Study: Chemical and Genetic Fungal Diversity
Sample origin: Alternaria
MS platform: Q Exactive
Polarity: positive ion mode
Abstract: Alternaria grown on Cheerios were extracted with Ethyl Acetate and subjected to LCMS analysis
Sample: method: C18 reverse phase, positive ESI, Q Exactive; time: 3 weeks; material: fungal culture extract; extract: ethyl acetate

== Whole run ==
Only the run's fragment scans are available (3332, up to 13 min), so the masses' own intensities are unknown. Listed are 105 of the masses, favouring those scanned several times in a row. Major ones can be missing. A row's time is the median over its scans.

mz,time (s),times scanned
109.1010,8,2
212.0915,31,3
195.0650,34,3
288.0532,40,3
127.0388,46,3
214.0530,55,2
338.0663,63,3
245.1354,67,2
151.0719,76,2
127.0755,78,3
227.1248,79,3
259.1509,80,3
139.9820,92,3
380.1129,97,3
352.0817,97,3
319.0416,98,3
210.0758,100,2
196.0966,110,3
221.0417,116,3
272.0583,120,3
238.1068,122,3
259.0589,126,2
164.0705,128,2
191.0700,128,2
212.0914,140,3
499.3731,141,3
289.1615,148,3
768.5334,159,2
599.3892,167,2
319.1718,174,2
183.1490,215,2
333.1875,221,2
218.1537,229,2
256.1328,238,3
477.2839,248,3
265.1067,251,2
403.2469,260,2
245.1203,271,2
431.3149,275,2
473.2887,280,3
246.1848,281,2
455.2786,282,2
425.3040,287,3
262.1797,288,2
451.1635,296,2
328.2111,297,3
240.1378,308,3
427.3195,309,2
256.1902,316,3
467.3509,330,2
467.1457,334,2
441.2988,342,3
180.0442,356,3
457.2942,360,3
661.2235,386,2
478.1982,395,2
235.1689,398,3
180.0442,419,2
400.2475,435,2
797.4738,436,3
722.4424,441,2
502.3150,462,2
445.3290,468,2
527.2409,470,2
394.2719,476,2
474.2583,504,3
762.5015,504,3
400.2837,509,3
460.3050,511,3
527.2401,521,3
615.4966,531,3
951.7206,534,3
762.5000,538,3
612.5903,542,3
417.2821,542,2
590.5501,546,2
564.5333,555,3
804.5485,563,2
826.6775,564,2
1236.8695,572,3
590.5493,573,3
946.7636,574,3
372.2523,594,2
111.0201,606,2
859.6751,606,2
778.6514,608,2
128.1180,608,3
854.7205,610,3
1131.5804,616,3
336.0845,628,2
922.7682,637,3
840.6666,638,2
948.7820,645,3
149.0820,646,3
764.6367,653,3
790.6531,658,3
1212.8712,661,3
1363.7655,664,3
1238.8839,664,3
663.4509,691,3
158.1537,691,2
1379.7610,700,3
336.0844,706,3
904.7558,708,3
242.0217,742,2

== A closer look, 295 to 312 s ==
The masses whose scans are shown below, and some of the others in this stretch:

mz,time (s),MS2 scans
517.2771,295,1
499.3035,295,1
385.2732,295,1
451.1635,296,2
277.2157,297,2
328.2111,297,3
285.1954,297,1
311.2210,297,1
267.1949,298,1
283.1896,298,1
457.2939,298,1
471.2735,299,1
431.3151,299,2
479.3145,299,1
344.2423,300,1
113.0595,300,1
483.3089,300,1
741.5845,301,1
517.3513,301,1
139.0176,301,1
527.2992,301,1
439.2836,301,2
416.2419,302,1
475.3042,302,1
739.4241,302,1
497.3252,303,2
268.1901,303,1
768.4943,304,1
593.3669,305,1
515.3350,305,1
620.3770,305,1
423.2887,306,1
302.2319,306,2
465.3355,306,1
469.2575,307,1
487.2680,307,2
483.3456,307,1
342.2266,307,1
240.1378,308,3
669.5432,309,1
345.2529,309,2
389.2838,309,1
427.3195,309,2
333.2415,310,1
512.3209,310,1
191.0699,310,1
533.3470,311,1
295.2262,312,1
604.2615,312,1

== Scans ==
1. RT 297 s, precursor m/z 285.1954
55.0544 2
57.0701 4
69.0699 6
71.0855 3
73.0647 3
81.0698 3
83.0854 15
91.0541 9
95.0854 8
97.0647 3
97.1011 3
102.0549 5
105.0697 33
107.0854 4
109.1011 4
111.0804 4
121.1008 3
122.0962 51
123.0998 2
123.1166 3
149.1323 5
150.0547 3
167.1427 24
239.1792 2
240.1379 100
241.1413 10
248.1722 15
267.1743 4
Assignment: Tentative composition C18H25N2O+. (p = 0.65).
Peaks:
- 69.0699 = C5H9+
- 83.0854 = C6H11+
- 91.0541 = C7H7+
- 95.0854 = C7H11+
- 105.0697 = C8H9+
- 111.0804 = C7H11O+
- 122.0962 = C8H12N+
- 149.1323 = C11H17+
- 167.1427 = C11H19O+
- 240.1379 = C16H18NO+

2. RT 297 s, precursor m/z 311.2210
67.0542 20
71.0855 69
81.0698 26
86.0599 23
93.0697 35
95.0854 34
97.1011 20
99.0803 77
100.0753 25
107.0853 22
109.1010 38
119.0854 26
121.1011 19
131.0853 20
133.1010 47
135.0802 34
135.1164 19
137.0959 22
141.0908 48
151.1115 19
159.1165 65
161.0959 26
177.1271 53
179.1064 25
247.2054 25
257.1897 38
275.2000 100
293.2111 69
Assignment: The ion is C18H31O4+. (p = 1.00).
Peaks:
- 67.0542 = C5H7+
- 71.0855 = C5H11+
- 81.0698 = C6H9+
- 93.0697 = C7H9+
- 95.0854 = C7H11+
- 97.1011 = C7H13+
- 99.0803 = C6H11O+
- 107.0853 = C8H11+
- 109.1010 = C8H13+
- 119.0854 = C9H11+
- 121.1011 = C9H13+
- 131.0853 = C10H11+
- 133.1010 = C10H13+
- 135.0802 = C9H11O+
- 135.1164 = C10H15+
- 137.0959 = C9H13O+
- 141.0908 = C8H13O2+
- 151.1115 = C10H15O+
- 159.1165 = C12H15+
- 161.0959 = C11H13O+
- 177.1271 = C12H17O+
- 179.1064 = C11H15O2+
- 247.2054 = C17H27O+
- 257.1897 = C18H25O+
- 275.2000 = C18H27O2+
- 293.2111 = C18H29O3+

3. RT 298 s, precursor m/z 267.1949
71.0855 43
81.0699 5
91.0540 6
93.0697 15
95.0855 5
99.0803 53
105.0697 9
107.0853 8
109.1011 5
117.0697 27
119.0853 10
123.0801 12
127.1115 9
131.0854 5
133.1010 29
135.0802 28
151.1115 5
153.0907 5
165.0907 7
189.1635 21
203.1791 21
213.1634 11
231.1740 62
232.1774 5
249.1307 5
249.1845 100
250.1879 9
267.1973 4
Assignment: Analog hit: FA 18:2;O | [M+H]+ | delta -30.0470 | -C2H6. So [M+H]+ of C16H26O3. The link is tentative.
Peaks:
- 81.0699 = C6H9+
- 91.0540 = C7H7+
- 93.0697 = C7H9+
- 95.0855 = C7H11+
- 99.0803 = C6H11O+
- 105.0697 = C8H9+
- 107.0853 = C8H11+
- 109.1011 = C8H13+
- 117.0697 = C9H9+
- 119.0853 = C9H11+
- 123.0801 = C8H11O+
- 127.1115 = C8H15O+
- 131.0854 = C10H11+
- 133.1010 = C10H13+
- 135.0802 = C9H11O+
- 151.1115 = C10H15O+
- 165.0907 = C10H13O2+
- 203.1791 = C15H23+
- 213.1634 = C16H21+
- 231.1740 = C16H23O+
- 249.1845 = C16H25O2+
- 267.1973 = precursor

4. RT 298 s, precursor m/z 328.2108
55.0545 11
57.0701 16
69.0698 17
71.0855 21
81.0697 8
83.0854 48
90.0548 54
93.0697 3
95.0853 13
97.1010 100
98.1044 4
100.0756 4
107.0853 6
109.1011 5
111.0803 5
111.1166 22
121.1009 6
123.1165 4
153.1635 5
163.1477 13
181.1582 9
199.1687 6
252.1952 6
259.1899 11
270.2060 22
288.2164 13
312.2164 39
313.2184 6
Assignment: The ion is C17H30NO5+. This scan alone may not settle the call. (p = 0.97).
Peaks:
- 55.0545 = C4H7+
- 57.0701 = C4H9+
- 69.0698 = C5H9+
- 71.0855 = C5H11+
- 81.0697 = C6H9+
- 83.0854 = C6H11+
- 90.0548 = C3H8NO2+
- 95.0853 = C7H11+
- 97.1010 = C7H13+
- 100.0756 = C5H10NO+
- 107.0853 = C8H11+
- 109.1011 = C8H13+
- 111.0803 = C7H11O+
- 111.1166 = C8H15+
- 121.1009 = C9H13+
- 123.1165 = C9H15+
- 153.1635 = C11H21+
- 163.1477 = C12H19+
- 181.1582 = C12H21O+
- 199.1687 = C12H23O2+
- 252.1952 = C15H26NO2+
- 259.1899 = C14H27O4+
- 270.2060 = C15H28NO3+

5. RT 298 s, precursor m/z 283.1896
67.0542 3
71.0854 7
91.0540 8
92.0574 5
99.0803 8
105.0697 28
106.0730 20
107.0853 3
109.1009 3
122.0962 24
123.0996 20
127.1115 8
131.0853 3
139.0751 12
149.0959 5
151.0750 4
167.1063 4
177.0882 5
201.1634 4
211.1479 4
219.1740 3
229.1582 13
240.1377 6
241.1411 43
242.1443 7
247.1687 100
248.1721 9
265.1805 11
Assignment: Tentative composition C16H27O4+. (p = 0.86).
Peaks:
- 71.0854 = C5H11+
- 91.0540 = C7H7+
- 99.0803 = C6H11O+
- 105.0697 = C8H9+
- 127.1115 = C8H15O+
- 139.0751 = C8H11O2+
- 149.0959 = C10H13O+
- 229.1582 = C16H21O+
- 247.1687 = C16H23O2+

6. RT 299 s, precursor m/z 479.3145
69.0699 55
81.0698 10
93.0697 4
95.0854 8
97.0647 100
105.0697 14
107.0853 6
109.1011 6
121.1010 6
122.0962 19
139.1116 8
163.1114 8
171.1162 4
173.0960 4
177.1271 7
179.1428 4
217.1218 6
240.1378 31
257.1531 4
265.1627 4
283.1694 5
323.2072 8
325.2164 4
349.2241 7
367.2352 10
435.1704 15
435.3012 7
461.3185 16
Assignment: The ion is C31H43O4+. (p = 0.95).
Peaks:
- 69.0699 = C5H9+
- 81.0698 = C6H9+
- 93.0697 = C7H9+
- 95.0854 = C7H11+
- 97.0647 = C6H9O+
- 105.0697 = C8H9+
- 107.0853 = C8H11+
- 109.1011 = C8H13+
- 121.1010 = C9H13+
- 139.1116 = C9H15O+
- 163.1114 = C11H15O+
- 171.1162 = C13H15+
- 173.0960 = C12H13O+
- 177.1271 = C12H17O+
- 179.1428 = C12H19O+
- 217.1218 = C14H17O2+
- 257.1531 = C17H21O2+
- 283.1694 = C19H23O2+
- 325.2164 = C22H29O2+

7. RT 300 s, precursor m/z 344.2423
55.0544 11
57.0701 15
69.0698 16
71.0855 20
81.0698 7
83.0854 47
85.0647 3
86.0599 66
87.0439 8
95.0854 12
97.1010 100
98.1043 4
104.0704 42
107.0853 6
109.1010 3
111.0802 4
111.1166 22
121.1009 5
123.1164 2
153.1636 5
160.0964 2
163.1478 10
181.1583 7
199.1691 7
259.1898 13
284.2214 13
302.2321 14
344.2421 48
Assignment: C18H34NO5+; most likely C18H33NO5 as [M+H]+. No structure assigned. (p = 0.95).
Peaks:
- 55.0544 = C4H7+
- 57.0701 = C4H9+
- 69.0698 = C5H9+
- 71.0855 = C5H11+
- 81.0698 = C6H9+
- 83.0854 = C6H11+
- 86.0599 = C4H8NO+
- 87.0439 = C4H7O2+
- 95.0854 = C7H11+
- 97.1010 = C7H13+
- 104.0704 = C4H10NO2+
- 107.0853 = C8H11+
- 111.0802 = C7H11O+
- 111.1166 = C8H15+
- 121.1009 = C9H13+
- 153.1636 = C11H21+
- 163.1478 = C12H19+
- 181.1583 = C12H21O+
- 199.1691 = C12H23O2+
- 259.1898 = C14H27O4+
- 284.2214 = C16H30NO3+
- 302.2321 = C16H32NO4+
- 344.2421 = precursor

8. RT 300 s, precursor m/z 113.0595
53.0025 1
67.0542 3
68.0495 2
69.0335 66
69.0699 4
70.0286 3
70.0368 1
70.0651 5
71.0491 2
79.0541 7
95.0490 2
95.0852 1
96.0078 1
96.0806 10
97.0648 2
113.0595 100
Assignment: The ion is C6H9O2+. (p = 1.00).
Peaks:
- 67.0542 = C5H7+
- 69.0335 = C4H5O+
- 69.0699 = C5H9+
- 113.0595 = precursor
Structure candidates for C6H10O3 [M+H-H2O]+, most likely first:
- 39% (Hydroxyethyl)methacrylate, C=C(C)C(=O)OCCO
- 61% none of these

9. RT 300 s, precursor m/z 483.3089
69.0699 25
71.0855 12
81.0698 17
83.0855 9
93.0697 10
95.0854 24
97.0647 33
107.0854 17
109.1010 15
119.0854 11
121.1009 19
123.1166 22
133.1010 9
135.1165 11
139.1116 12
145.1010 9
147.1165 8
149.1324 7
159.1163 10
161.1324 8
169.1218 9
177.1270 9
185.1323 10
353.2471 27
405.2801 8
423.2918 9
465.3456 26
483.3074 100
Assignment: The ion is C30H43O5+. (p = 0.94).
Peaks:
- 69.0699 = C5H9+
- 71.0855 = C5H11+
- 81.0698 = C6H9+
- 83.0855 = C6H11+
- 93.0697 = C7H9+
- 95.0854 = C7H11+
- 97.0647 = C6H9O+
- 107.0854 = C8H11+
- 109.1010 = C8H13+
- 119.0854 = C9H11+
- 121.1009 = C9H13+
- 123.1166 = C9H15+
- 133.1010 = C10H13+
- 135.1165 = C10H15+
- 139.1116 = C9H15O+
- 145.1010 = C11H13+
- 147.1165 = C11H15+
- 149.1324 = C11H17+
- 159.1163 = C12H15+
- 161.1324 = C12H17+
- 169.1218 = C10H17O2+
- 177.1270 = C12H17O+
- 185.1323 = C14H17+
- 353.2471 = C24H33O2+
- 483.3074 = precursor

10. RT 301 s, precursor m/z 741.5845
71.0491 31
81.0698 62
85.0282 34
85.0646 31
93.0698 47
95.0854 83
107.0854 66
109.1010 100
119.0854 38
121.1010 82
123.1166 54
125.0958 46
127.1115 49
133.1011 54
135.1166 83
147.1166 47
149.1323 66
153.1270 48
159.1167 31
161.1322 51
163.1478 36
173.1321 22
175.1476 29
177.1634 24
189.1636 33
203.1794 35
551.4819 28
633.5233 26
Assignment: Formula candidates: C43H81O9+, score 0.55. The first would be C43H80O9 as [M+H]+. Under C43H81O9+: assigned ions: 203.1794 C15H23+, 189.1636 C14H21+, 177.1634 C13H21+, 175.1476 C13H19+, 173.1321 C13H17+, 163.1478 C12H19+, 161.1322 C12H17+, 159.1167 C12H15+, 153.1270 C10H17O+, 149.1323 C11H17+, 147.1166 C11H15+, 135.1166 C10H15+, 133.1011 C10H13+, 127.1115 C8H15O+, 125.0958 C8H13O+, 123.1166 C9H15+, 121.1010 C9H13+, 119.0854 C9H11+, 109.1010 C8H13+, 107.0854 C8H11+, 95.0854 C7H11+, 93.0698 C7H9+, 85.0646 C5H9O+, 85.0282 C4H5O2+, 81.0698 C6H9+, 71.0491 C4H7O+. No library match.

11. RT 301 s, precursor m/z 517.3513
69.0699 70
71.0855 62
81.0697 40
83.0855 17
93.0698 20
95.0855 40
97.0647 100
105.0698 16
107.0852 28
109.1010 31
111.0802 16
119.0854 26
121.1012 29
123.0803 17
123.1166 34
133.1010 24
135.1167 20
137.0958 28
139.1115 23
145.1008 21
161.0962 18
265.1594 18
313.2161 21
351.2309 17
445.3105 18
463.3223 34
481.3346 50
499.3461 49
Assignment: The ion is C31H49O6+. (p = 0.99).
Peaks:
- 69.0699 = C5H9+
- 71.0855 = C5H11+
- 81.0697 = C6H9+
- 83.0855 = C6H11+
- 93.0698 = C7H9+
- 95.0855 = C7H11+
- 97.0647 = C6H9O+
- 105.0698 = C8H9+
- 107.0852 = C8H11+
- 109.1010 = C8H13+
- 111.0802 = C7H11O+
- 119.0854 = C9H11+
- 121.1012 = C9H13+
- 123.0803 = C8H11O+
- 123.1166 = C9H15+
- 133.1010 = C10H13+
- 135.1167 = C10H15+
- 137.0958 = C9H13O+
- 139.1115 = C9H15O+
- 145.1008 = C11H13+
- 161.0962 = C11H13O+
- 313.2161 = C21H29O2+
- 445.3105 = C31H41O2+

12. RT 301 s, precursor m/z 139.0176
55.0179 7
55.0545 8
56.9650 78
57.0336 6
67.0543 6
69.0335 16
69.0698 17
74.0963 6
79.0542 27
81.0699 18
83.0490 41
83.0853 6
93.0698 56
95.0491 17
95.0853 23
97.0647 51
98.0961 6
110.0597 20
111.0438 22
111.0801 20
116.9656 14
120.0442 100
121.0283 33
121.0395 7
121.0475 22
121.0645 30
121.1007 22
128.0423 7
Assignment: Reads as calcium adduct ion (CaC4H7N2O+). This scan alone may not settle the call. (p = 0.77)

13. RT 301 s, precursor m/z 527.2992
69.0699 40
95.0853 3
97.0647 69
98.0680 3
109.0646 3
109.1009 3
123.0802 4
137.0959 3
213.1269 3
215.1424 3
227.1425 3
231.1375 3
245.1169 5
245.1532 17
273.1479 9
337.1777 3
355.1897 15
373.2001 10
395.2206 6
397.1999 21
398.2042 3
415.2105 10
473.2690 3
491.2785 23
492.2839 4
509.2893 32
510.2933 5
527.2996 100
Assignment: The ion is C31H43O7+. (p = 0.98).
Peaks:
- 69.0699 = C5H9+
- 95.0853 = C7H11+
- 97.0647 = C6H9O+
- 109.1009 = C8H13+
- 123.0802 = C8H11O+
- 137.0959 = C9H13O+
- 213.1269 = C15H17O+
- 227.1425 = C16H19O+
- 245.1169 = C15H17O3+
- 245.1532 = C16H21O2+
- 273.1479 = C17H21O3+
- 355.1897 = C22H27O4+
- 373.2001 = C22H29O5+
- 395.2206 = C25H31O4+
- 397.1999 = C24H29O5+
- 415.2105 = C24H31O6+
- 491.2785 = C31H39O5+
- 509.2893 = C31H41O6+
- 527.2996 = precursor

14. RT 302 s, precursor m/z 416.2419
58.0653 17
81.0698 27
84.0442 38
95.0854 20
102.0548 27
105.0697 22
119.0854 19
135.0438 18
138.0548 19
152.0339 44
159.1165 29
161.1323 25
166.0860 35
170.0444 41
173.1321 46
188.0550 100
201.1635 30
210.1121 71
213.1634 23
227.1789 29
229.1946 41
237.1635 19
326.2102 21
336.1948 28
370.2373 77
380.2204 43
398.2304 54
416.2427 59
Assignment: C24H34NO5+; most likely C24H33NO5 as [M+H]+. No structure assigned. (p = 0.98).
Peaks:
- 58.0653 = C3H8N+
- 81.0698 = C6H9+
- 84.0442 = C4H6NO+
- 95.0854 = C7H11+
- 102.0548 = C4H8NO2+
- 105.0697 = C8H9+
- 119.0854 = C9H11+
- 135.0438 = C8H7O2+
- 138.0548 = C7H8NO2+
- 152.0339 = C7H6NO3+
- 159.1165 = C12H15+
- 161.1323 = C12H17+
- 166.0860 = C9H12NO2+
- 170.0444 = C7H8NO4+
- 173.1321 = C13H17+
- 188.0550 = C7H10NO5+
- 201.1635 = C15H21+
- 210.1121 = C11H16NO3+
- 213.1634 = C16H21+
- 227.1789 = C17H23+
- 229.1946 = C17H25+
- 237.1635 = C18H21+
- 326.2102 = C21H28NO2+
- 336.1948 = C22H26NO2+
- 370.2373 = C23H32NO3+
- 380.2204 = C24H30NO3+
- 416.2427 = precursor

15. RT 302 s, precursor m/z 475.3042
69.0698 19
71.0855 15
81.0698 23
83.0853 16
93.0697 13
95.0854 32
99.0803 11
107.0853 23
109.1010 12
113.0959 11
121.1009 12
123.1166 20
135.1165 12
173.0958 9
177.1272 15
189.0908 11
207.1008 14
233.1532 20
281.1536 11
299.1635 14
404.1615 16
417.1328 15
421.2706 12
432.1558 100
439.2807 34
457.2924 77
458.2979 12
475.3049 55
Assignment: The ion is C28H43O6+. (p = 0.94).
Peaks:
- 69.0698 = C5H9+
- 71.0855 = C5H11+
- 81.0698 = C6H9+
- 83.0853 = C6H11+
- 93.0697 = C7H9+
- 95.0854 = C7H11+
- 99.0803 = C6H11O+
- 107.0853 = C8H11+
- 109.1010 = C8H13+
- 113.0959 = C7H13O+
- 121.1009 = C9H13+
- 123.1166 = C9H15+
- 135.1165 = C10H15+
- 173.0958 = C12H13O+
- 177.1272 = C12H17O+
- 189.0908 = C12H13O2+
- 207.1008 = C12H15O3+
- 233.1532 = C15H21O2+
- 299.1635 = C19H23O3+
- 475.3049 = precursor

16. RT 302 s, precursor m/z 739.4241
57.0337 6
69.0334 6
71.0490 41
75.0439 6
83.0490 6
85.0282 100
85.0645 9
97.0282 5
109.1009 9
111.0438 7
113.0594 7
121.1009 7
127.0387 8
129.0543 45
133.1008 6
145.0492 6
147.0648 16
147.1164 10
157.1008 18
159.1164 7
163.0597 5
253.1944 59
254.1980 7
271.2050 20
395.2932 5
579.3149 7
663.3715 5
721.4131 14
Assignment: Tentatively CC1OC(OC2C(OC3CCC4(C)C(=CCC5C4CCC4(C)C5CC5OC6(CCC(CO)CO6)C(C)C54)C3)OC(CO)C(O)C2O)C(O)C(O)C1O or a related isomer (C39H62O13, [M+H]+). (p = 0.52). Likely class: Steroids and steroid derivatives.
Peaks:
- 57.0337 = C3H5O+
- 69.0334 = C4H5O+
- 71.0490 = C4H7O+
- 75.0439 = C3H7O2+
- 83.0490 = C5H7O+
- 85.0282 = C4H5O2+
- 85.0645 = C5H9O+
- 97.0282 = C5H5O2+
- 109.1009 = C8H13+
- 111.0438 = C6H7O2+
- 113.0594 = C6H9O2+
- 121.1009 = C9H13+
- 127.0387 = C6H7O3+
- 129.0543 = C6H9O3+
- 133.1008 = C10H13+
- 145.0492 = C6H9O4+
- 147.0648 = C6H11O4+
- 147.1164 = C11H15+
- 157.1008 = C12H13+
- 159.1164 = C12H15+
- 163.0597 = C6H11O5+
- 253.1944 = C19H25+
- 271.2050 = C19H27O+
- 395.2932 = C27H39O2+
- 579.3149 = C31H47O10+
- 663.3715 = C36H55O11+
- 721.4131 = C39H61O12+

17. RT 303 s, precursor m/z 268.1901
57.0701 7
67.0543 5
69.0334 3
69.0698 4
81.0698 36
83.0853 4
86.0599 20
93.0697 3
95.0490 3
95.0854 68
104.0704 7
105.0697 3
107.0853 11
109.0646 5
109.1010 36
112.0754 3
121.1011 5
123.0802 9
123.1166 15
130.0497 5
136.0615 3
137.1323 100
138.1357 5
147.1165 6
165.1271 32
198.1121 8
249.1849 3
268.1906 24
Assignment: The ion is C15H26NO3+. (p = 1.00).
Peaks:
- 57.0701 = C4H9+
- 67.0543 = C5H7+
- 69.0698 = C5H9+
- 81.0698 = C6H9+
- 86.0599 = C4H8NO+
- 95.0854 = C7H11+
- 104.0704 = C4H10NO2+
- 107.0853 = C8H11+
- 109.0646 = C7H9O+
- 109.1010 = C8H13+
- 121.1011 = C9H13+
- 123.0802 = C8H11O+
- 123.1166 = C9H15+
- 130.0497 = C5H8NO3+
- 137.1323 = C10H17+
- 147.1165 = C11H15+
- 165.1271 = C11H17O+
- 198.1121 = C10H16NO3+
- 268.1906 = precursor

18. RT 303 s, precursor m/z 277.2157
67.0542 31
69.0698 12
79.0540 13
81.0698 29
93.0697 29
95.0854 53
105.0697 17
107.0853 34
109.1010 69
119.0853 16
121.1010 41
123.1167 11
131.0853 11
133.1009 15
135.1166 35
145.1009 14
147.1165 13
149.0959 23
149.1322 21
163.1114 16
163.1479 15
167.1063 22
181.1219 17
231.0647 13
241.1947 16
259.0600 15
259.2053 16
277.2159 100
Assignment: The ion is C18H29O2+. (p = 1.00).
Peaks:
- 67.0542 = C5H7+
- 69.0698 = C5H9+
- 79.0540 = C6H7+
- 81.0698 = C6H9+
- 93.0697 = C7H9+
- 95.0854 = C7H11+
- 105.0697 = C8H9+
- 107.0853 = C8H11+
- 109.1010 = C8H13+
- 119.0853 = C9H11+
- 121.1010 = C9H13+
- 123.1167 = C9H15+
- 131.0853 = C10H11+
- 133.1009 = C10H13+
- 135.1166 = C10H15+
- 145.1009 = C11H13+
- 147.1165 = C11H15+
- 149.0959 = C10H13O+
- 149.1322 = C11H17+
- 163.1114 = C11H15O+
- 163.1479 = C12H19+
- 167.1063 = C10H15O2+
- 181.1219 = C11H17O2+
- 241.1947 = C18H25+
- 259.2053 = C18H27O+
- 277.2159 = precursor

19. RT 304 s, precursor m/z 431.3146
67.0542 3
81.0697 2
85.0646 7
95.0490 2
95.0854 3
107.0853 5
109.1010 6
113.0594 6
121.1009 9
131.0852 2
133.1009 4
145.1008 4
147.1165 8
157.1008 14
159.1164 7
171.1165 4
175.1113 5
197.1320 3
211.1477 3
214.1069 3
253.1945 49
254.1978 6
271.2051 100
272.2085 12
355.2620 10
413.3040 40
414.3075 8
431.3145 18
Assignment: The ion is C27H43O4+. (p = 1.00).
Peaks:
- 85.0646 = C5H9O+
- 107.0853 = C8H11+
- 109.1010 = C8H13+
- 113.0594 = C6H9O2+
- 121.1009 = C9H13+
- 133.1009 = C10H13+
- 145.1008 = C11H13+
- 147.1165 = C11H15+
- 157.1008 = C12H13+
- 159.1164 = C12H15+
- 175.1113 = C12H15O+
- 253.1945 = C19H25+
- 271.2051 = C19H27O+
- 355.2620 = C24H35O2+
- 413.3040 = C27H41O3+
- 431.3145 = precursor

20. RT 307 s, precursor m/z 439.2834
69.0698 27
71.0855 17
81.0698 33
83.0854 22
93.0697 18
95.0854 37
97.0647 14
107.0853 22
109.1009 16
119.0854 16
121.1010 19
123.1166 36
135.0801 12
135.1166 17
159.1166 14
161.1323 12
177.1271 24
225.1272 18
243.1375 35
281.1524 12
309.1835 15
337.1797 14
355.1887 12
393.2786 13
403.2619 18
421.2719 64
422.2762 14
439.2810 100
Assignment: The ion is C28H39O4+. (p = 1.00).
Peaks:
- 69.0698 = C5H9+
- 71.0855 = C5H11+
- 81.0698 = C6H9+
- 83.0854 = C6H11+
- 93.0697 = C7H9+
- 95.0854 = C7H11+
- 97.0647 = C6H9O+
- 107.0853 = C8H11+
- 109.1009 = C8H13+
- 119.0854 = C9H11+
- 121.1010 = C9H13+
- 123.1166 = C9H15+
- 135.0801 = C9H11O+
- 135.1166 = C10H15+
- 159.1166 = C12H15+
- 161.1323 = C12H17+
- 177.1271 = C12H17O+
- 225.1272 = C16H17O+
- 243.1375 = C16H19O2+
- 281.1524 = C19H21O2+
- 309.1835 = C21H25O2+
- 337.1797 = C22H25O3+
- 355.1887 = C22H27O4+
- 393.2786 = C27H37O2+
- 403.2619 = C28H35O2+
- 421.2719 = C28H37O3+
- 439.2810 = precursor

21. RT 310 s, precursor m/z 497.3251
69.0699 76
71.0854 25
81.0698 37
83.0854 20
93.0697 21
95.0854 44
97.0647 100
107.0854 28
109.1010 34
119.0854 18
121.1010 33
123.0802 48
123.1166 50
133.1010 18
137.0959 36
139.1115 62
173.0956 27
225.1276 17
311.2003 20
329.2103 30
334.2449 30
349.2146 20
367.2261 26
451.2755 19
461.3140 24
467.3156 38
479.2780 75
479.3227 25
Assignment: Tentative composition C31H45O5+. (p = 0.59).
Peaks:
- 69.0699 = C5H9+
- 71.0854 = C5H11+
- 81.0698 = C6H9+
- 83.0854 = C6H11+
- 93.0697 = C7H9+
- 95.0854 = C7H11+
- 97.0647 = C6H9O+
- 107.0854 = C8H11+
- 109.1010 = C8H13+
- 119.0854 = C9H11+
- 121.1010 = C9H13+
- 123.0802 = C8H11O+
- 123.1166 = C9H15+
- 133.1010 = C10H13+
- 137.0959 = C9H13O+
- 139.1115 = C9H15O+
- 173.0956 = C12H13O+
- 225.1276 = C16H17O+
- 311.2003 = C21H27O2+
- 329.2103 = C21H29O3+
- 349.2146 = C24H29O2+
- 367.2261 = C24H31O3+
- 467.3156 = C30H43O4+

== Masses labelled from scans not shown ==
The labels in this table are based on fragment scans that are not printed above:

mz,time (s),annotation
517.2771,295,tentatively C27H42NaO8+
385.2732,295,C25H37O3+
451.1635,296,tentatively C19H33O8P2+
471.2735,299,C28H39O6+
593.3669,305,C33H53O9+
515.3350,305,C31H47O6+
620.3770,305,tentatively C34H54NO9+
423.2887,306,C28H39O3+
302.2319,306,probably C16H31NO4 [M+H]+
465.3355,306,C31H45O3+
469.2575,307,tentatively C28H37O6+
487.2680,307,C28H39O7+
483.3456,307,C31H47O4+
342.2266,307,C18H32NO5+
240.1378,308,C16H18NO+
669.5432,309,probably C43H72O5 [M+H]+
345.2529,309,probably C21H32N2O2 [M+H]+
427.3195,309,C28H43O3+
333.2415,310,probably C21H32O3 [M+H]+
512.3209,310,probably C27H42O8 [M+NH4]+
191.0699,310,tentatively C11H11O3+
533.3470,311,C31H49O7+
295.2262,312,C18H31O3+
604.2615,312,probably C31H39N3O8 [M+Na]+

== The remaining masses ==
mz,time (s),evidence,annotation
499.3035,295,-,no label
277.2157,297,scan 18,C18H29O2+
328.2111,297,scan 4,probably C17H30NO5+
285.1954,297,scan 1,tentatively C18H25N2O+
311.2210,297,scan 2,C18H31O4+
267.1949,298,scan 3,probably C16H26O3 [M+H]+
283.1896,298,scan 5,tentatively C16H27O4+
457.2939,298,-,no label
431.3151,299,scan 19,C27H43O4+
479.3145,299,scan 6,C31H43O4+
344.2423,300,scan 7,probably C18H33NO5 [M+H]+
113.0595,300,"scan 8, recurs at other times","C6H9O2+ (perhaps background, or a peak's tail)"
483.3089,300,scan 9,C30H43O5+
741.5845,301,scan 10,no label
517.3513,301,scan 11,C31H49O6+
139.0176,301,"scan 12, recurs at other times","probably a calcium adduct ion (perhaps background, or a peak's tail)"
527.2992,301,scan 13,C31H43O7+
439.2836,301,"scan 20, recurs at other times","C28H39O4+ (perhaps background, or a peak's tail)"
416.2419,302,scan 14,probably C24H33NO5 [M+H]+
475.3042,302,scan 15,C28H43O6+
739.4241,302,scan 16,"tentatively CC1OC(OC2C(OC3CCC4(C)C(=CCC5C4CCC4(C)C5CC5OC6(CCC(CO)CO6)C(C)C54)C3)OC(CO)C(O)C2O)C(O)C(O)C1O or an isomer, C39H62O13 [M+H]+"
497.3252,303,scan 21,tentatively C31H45O5+
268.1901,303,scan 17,C15H26NO3+
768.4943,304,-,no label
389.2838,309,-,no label